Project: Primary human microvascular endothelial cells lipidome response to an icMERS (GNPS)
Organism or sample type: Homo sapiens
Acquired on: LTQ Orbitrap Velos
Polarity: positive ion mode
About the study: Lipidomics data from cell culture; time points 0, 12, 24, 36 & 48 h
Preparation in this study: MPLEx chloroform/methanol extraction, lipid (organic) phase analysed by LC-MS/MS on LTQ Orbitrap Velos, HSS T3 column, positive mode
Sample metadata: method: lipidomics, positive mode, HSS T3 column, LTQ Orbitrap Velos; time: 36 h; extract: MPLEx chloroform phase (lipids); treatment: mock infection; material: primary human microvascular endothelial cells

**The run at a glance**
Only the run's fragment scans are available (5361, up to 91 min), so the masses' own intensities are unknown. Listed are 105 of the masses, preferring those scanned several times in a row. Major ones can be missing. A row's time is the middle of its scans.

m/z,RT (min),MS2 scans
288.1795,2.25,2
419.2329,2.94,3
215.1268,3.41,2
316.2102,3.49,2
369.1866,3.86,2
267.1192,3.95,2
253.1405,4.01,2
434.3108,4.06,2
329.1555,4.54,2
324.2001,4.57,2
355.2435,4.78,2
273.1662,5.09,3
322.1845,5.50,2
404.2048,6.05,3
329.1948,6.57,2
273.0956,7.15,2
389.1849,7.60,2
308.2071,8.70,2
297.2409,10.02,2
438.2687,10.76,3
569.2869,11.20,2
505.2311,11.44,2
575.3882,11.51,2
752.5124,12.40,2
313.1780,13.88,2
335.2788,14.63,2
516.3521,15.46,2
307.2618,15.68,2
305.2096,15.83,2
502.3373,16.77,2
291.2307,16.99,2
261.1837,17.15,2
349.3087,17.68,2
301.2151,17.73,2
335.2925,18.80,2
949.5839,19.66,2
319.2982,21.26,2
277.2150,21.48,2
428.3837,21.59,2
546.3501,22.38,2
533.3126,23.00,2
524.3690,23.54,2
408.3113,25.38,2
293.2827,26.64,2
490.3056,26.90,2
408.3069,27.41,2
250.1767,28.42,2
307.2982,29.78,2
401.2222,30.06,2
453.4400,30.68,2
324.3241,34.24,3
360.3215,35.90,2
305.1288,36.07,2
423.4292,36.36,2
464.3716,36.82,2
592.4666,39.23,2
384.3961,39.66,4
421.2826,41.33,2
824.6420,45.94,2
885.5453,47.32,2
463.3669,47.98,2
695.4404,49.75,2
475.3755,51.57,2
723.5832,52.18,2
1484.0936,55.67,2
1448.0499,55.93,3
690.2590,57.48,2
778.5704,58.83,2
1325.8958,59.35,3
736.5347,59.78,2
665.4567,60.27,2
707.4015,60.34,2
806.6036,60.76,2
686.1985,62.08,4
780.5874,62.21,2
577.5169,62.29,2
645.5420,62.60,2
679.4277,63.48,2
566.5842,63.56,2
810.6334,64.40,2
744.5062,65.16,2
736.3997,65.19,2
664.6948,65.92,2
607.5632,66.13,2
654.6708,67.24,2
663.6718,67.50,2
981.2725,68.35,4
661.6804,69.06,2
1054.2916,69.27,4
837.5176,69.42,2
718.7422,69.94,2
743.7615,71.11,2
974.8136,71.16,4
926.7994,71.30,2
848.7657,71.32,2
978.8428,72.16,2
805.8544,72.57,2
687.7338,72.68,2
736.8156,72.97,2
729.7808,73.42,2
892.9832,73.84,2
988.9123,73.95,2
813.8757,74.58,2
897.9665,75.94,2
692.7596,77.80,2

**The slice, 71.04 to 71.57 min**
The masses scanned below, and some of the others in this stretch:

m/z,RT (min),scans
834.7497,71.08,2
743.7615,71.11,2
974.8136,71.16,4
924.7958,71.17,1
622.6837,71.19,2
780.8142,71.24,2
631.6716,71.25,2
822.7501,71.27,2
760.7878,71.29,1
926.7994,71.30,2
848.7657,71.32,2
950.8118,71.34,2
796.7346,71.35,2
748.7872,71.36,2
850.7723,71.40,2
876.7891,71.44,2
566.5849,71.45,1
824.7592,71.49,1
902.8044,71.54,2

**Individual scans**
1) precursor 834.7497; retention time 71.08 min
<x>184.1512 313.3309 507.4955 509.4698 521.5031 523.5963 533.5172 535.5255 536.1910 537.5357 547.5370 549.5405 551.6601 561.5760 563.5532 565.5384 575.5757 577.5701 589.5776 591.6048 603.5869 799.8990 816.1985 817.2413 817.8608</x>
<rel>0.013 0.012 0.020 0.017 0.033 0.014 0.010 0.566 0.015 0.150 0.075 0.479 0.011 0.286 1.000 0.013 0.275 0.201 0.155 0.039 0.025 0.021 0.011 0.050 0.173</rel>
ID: Ion formula C52H100NO6+; adduct and structure open. A better scan would help confirm this.

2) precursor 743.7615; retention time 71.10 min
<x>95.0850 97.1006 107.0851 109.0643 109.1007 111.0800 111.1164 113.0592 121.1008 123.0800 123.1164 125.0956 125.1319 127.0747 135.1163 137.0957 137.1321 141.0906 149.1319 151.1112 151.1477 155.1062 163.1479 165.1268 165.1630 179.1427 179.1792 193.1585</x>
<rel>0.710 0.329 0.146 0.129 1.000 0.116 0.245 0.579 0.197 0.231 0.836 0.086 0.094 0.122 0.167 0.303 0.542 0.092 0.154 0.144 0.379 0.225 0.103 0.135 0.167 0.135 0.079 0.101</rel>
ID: Ranked ion formulas (unconfirmed): C51H99O2+, score 0.87. The first would be C51H98O2 as [M+H]+. If C51H99O2+: fragments: 193.1585 C13H21O+, 179.1792 C13H23+, 179.1427 C12H19O+, 165.1630 C12H21+, 165.1268 C11H17O+, 163.1479 C12H19+, 155.1062 C9H15O2+, 151.1477 C11H19+, 151.1112 C10H15O+, 149.1319 C11H17+, 141.0906 C8H13O2+, 137.1321 C10H17+, 137.0957 C9H13O+, 135.1163 C10H15+, 127.0747 C7H11O2+, 125.1319 C9H17+, 125.0956 C8H13O+, 123.1164 C9H15+, 123.0800 C8H11O+, 121.1008 C9H13+, 113.0592 C6H9O2+, 111.1164 C8H15+, 111.0800 C7H11O+, 109.1007 C8H13+, 109.0643 C7H9O+, 107.0851 C8H11+, 97.1006 C7H13+, 95.0850 C7H11+.

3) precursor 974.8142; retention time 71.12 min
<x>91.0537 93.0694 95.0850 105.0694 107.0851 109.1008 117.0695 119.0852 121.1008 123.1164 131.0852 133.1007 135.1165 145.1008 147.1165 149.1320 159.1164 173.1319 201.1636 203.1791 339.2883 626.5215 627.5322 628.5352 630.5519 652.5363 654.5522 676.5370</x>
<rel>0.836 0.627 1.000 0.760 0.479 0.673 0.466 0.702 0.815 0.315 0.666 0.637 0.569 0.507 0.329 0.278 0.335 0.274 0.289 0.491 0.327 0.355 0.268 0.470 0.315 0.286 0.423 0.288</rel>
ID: Ion formula C63H108NO6+; adduct and structure open. Class: Glycerolipids.
Annotated peaks:
91.0537: C7H7+
93.0694: C7H9+
95.0850: C7H11+
105.0694: C8H9+
107.0851: C8H11+
109.1008: C8H13+
117.0695: C9H9+
119.0852: C9H11+
121.1008: C9H13+
123.1164: C9H15+
131.0852: C10H11+
133.1007: C10H13+
135.1165: C10H15+
145.1008: C11H13+
147.1165: C11H15+
149.1320: C11H17+
159.1164: C12H15+
173.1319: C13H17+
201.1636: C15H21+
203.1791: C15H23+
339.2883: C21H39O3+
626.5215: C41H70O4+•
627.5322: C41H71O4+
676.5370: C45H72O4+•

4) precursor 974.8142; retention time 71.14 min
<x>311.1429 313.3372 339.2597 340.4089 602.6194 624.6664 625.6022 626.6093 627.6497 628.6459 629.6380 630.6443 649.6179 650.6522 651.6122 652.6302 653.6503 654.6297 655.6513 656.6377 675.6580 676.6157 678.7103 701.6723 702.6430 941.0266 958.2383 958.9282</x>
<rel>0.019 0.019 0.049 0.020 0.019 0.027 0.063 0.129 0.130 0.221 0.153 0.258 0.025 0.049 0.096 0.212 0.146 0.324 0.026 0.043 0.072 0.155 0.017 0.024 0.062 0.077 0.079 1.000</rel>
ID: Ion formula probably C63H108NO6+.

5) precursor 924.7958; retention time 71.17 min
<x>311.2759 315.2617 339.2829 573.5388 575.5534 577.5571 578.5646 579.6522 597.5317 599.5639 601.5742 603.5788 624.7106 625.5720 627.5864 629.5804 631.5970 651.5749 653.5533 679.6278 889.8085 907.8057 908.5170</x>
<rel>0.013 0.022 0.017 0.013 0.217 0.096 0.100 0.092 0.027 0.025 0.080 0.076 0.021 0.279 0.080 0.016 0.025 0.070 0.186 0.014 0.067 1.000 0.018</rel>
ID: Ion formula C59H106NO6+; adduct and structure open.

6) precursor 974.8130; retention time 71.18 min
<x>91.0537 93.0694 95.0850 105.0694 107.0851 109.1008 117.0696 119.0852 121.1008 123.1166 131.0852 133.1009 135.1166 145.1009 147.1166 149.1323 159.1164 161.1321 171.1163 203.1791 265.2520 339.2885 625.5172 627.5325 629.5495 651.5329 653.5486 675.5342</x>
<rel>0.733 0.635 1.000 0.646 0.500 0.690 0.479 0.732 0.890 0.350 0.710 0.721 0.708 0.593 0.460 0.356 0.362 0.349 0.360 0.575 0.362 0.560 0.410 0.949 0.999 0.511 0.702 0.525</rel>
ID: Lipid: TG 60:9 (C63H104O6, [M+NH4]+).
Annotated peaks:
91.0537: C7H7+
93.0694: C7H9+
95.0850: C7H11+
105.0694: C8H9+
107.0851: C8H11+
109.1008: C8H13+
117.0696: C9H9+
119.0852: C9H11+
121.1008: C9H13+
123.1166: C9H15+
131.0852: C10H11+
133.1009: C10H13+
135.1166: C10H15+
145.1009: C11H13+
147.1166: C11H15+
149.1323: C11H17+
159.1164: C12H15+
161.1321: C12H17+
171.1163: C13H15+
203.1791: C15H23+
265.2520: C18H33O+
339.2885: C21H39O3+
625.5172: C41H69O4+
627.5325: C41H71O4+
629.5495: C41H73O4+
651.5329: C43H71O4+
653.5486: C43H73O4+
675.5342: C45H71O4+

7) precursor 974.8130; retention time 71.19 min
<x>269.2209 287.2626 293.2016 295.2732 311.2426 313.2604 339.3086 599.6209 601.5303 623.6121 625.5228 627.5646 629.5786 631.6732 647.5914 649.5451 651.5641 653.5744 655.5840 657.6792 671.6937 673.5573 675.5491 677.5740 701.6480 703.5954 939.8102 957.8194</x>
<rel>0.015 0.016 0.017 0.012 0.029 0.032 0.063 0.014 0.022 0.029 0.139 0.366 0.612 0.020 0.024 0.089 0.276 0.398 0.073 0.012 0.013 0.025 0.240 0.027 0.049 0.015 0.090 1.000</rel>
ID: Ion formula probably C63H108NO6+.

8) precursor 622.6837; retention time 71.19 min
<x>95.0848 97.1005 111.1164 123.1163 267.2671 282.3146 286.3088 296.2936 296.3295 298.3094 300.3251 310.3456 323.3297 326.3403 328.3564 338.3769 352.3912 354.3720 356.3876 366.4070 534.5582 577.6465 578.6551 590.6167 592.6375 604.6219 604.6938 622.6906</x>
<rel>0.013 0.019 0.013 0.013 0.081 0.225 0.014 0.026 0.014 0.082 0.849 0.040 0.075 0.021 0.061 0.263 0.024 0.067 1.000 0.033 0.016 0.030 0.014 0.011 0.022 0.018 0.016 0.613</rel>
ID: Ranked ion formulas (unconfirmed): C42H88NO+, score 0.82. If C42H88NO+: fragments: 356.3876 C23H50NO+, 354.3720 C23H48NO+, 338.3769 C23H48N+, 328.3564 C21H46NO+, 323.3297 C22H43O+, 310.3456 C21H44N+, 300.3251 C19H42NO+, 298.3094 C19H40NO+, 282.3146 C19H40N+, 267.2671 C18H35O+.

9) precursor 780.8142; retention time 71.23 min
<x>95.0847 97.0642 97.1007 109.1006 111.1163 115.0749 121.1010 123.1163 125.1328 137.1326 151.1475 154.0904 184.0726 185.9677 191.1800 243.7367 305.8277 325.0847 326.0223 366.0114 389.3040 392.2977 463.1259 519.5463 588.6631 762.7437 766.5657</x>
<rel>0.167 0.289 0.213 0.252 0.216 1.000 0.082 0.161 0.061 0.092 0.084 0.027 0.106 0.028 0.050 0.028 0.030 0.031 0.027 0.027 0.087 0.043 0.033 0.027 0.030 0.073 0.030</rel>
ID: Fragments with one fitting formula: 151.1475 C11H19+, 137.1326 C10H17+, 125.1328 C9H17+, 123.1163 C9H15+, 121.1010 C9H13+, 115.0749 C6H11O2+, 111.1163 C8H15+, 109.1006 C8H13+, 97.1007 C7H13+, 95.0847 C7H11+.

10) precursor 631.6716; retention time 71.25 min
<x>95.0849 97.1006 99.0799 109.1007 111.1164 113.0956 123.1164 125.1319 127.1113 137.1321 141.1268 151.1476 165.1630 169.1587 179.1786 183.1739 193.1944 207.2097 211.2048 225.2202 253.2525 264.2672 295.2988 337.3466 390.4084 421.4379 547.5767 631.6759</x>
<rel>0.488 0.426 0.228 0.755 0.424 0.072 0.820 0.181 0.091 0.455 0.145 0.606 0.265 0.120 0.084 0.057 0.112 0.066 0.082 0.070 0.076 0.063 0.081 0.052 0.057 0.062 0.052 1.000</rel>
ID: Ion formula probably C44H87O+.
Annotated peaks:
95.0849: C7H11+
97.1006: C7H13+
99.0799: C6H11O+
109.1007: C8H13+
111.1164: C8H15+
113.0956: C7H13O+
123.1164: C9H15+
125.1319: C9H17+
127.1113: C8H15O+
137.1321: C10H17+
141.1268: C9H17O+
151.1476: C11H19+
165.1630: C12H21+
169.1587: C11H21O+
179.1786: C13H23+
183.1739: C12H23O+
193.1944: C14H25+
207.2097: C15H27+
211.2048: C14H27O+
225.2202: C15H29O+
253.2525: C17H33O+
295.2988: C20H39O+
337.3466: C23H45O+
421.4379: C29H57O+
547.5767: C38H75O+ (loss of C6H12)
631.6759: C44H87O+ (precursor)

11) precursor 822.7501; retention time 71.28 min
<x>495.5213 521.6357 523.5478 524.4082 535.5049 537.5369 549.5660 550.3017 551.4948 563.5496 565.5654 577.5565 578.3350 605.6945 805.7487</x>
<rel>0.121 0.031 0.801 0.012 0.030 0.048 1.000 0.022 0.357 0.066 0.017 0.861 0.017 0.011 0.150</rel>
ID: Ion formula C51H100NO6+; adduct and structure open. A better scan would help confirm this.

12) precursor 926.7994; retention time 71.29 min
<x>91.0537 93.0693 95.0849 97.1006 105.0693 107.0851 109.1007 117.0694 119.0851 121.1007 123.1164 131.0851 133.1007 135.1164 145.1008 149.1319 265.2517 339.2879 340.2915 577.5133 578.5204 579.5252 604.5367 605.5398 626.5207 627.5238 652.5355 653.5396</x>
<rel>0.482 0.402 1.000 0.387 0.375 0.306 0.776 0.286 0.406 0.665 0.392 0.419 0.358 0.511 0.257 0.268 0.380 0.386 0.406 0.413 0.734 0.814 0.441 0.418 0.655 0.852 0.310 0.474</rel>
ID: Ion formula probably C59H106NO6+.

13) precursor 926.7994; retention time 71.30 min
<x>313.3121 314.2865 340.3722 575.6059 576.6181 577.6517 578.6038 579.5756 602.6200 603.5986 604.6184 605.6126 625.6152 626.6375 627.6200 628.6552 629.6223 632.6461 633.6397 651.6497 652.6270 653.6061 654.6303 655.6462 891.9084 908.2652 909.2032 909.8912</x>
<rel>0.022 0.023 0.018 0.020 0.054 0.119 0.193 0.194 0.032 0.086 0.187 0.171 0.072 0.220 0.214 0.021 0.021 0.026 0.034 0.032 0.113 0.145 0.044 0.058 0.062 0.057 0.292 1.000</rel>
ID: Ion formula probably C59H106NO6+. What was isolated is the M+2 isotope of that ion.

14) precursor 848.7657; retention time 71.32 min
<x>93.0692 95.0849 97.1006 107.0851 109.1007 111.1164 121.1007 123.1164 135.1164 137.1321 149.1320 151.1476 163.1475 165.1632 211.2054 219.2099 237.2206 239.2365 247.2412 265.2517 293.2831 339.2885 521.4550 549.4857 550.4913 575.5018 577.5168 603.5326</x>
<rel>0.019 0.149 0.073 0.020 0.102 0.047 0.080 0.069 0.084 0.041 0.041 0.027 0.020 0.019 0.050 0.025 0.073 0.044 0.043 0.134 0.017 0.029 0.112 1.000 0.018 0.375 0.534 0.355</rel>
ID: triacylglycerol; TG 50:2; C53H98O6; [M+NH4]+.
Annotated peaks:
95.0849: C7H11+
97.1006: C7H13+
109.1007: C8H13+
111.1164: C8H15+
121.1007: C9H13+
123.1164: C9H15+
135.1164: C10H15+
137.1321: C10H17+
149.1320: C11H17+
211.2054: C14H27O+
237.2206: C16H29O+
239.2365: C16H31O+
247.2412: C18H31+
265.2517: C18H33O+
521.4550: C33H61O4+
549.4857: C35H65O4+
575.5018: C37H67O4+
577.5168: C37H69O4+
603.5326: C39H71O4+

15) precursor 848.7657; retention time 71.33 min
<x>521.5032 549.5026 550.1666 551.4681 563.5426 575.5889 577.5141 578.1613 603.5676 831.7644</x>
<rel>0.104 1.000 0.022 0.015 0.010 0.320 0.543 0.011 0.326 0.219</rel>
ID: Ion formula C53H102NO6+; adduct and structure open. A better scan would help confirm this.

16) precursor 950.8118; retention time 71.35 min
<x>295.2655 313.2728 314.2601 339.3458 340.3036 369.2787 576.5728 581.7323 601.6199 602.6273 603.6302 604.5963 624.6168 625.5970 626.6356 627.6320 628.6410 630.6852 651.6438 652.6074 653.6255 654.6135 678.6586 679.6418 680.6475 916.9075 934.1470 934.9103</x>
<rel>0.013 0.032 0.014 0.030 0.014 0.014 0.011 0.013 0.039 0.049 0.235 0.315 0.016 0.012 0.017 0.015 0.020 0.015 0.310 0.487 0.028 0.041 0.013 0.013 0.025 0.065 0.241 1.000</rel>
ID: Ion formula probably C61H108NO6+.

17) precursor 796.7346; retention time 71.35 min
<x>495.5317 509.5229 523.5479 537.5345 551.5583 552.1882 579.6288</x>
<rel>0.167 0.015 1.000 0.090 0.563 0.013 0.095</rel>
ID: Ion formula probably C49H98NO6+. A better scan would help confirm this.

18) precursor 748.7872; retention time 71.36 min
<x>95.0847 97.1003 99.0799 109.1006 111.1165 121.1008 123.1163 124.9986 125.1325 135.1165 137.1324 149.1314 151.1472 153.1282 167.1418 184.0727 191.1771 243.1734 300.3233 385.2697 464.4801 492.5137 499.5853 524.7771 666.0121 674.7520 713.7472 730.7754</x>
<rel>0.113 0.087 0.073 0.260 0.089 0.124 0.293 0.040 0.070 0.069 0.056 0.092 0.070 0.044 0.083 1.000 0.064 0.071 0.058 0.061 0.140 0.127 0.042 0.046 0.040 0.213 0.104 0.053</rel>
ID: Fragments with one fitting formula: 151.1472 C11H19+, 149.1314 C11H17+, 137.1324 C10H17+, 135.1165 C10H15+, 125.1325 C9H17+, 123.1163 C9H15+, 121.1008 C9H13+, 111.1165 C8H15+, 109.1006 C8H13+, 97.1003 C7H13+, 95.0847 C7H11+.

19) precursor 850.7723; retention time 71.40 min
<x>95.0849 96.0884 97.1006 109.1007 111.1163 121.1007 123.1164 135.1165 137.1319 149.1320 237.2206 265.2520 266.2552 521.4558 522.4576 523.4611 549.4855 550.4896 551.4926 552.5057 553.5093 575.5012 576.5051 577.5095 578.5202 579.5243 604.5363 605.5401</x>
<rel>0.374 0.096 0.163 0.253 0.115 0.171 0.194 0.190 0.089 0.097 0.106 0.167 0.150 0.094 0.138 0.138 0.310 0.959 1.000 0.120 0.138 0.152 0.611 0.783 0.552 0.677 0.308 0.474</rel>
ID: Ion formula probably C53H102NO6+. What was isolated is the M+2 isotope of that ion.

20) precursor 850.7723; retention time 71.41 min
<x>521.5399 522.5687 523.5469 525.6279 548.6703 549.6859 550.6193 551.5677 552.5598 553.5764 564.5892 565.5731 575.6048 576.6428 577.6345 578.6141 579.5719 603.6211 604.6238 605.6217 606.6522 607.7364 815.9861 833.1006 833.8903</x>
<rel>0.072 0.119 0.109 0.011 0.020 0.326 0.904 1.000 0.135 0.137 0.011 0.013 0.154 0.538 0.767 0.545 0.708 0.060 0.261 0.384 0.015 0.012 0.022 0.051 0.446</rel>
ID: Ion formula probably C53H102NO6+. What was isolated is the M+2 isotope of that ion.

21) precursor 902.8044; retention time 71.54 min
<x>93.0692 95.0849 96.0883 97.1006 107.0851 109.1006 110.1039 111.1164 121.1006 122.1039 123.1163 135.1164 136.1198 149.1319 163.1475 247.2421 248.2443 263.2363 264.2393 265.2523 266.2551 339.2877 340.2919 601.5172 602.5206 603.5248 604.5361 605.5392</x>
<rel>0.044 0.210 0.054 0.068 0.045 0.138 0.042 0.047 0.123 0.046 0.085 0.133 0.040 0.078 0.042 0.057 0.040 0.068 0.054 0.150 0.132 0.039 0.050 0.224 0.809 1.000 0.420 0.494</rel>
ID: Fragments with one fitting formula: 149.1319 C11H17+, 135.1164 C10H15+, 123.1163 C9H15+, 121.1006 C9H13+, 109.1006 C8H13+, 97.1006 C7H13+, 95.0849 C7H11+.

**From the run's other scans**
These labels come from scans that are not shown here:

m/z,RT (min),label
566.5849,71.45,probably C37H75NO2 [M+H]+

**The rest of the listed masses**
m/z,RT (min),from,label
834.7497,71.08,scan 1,probably C52H100NO6+
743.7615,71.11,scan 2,no label
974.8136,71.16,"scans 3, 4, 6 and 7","TG 60:9, C63H104O6 [M+NH4]+"
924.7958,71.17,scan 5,probably C59H106NO6+
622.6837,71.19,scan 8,no label
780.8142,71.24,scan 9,no label
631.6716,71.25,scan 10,tentatively C44H87O+
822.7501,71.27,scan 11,probably C51H100NO6+
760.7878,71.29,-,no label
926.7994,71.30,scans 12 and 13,perhaps an isotope peak of C59H106NO6+
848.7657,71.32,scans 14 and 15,"TG 50:2, C53H98O6 [M+NH4]+"
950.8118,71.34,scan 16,tentatively C61H108NO6+
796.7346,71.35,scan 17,tentatively C49H98NO6+
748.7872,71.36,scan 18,no label
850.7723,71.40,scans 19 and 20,perhaps an isotope peak of C53H102NO6+
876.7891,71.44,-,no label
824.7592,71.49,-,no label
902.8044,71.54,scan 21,no label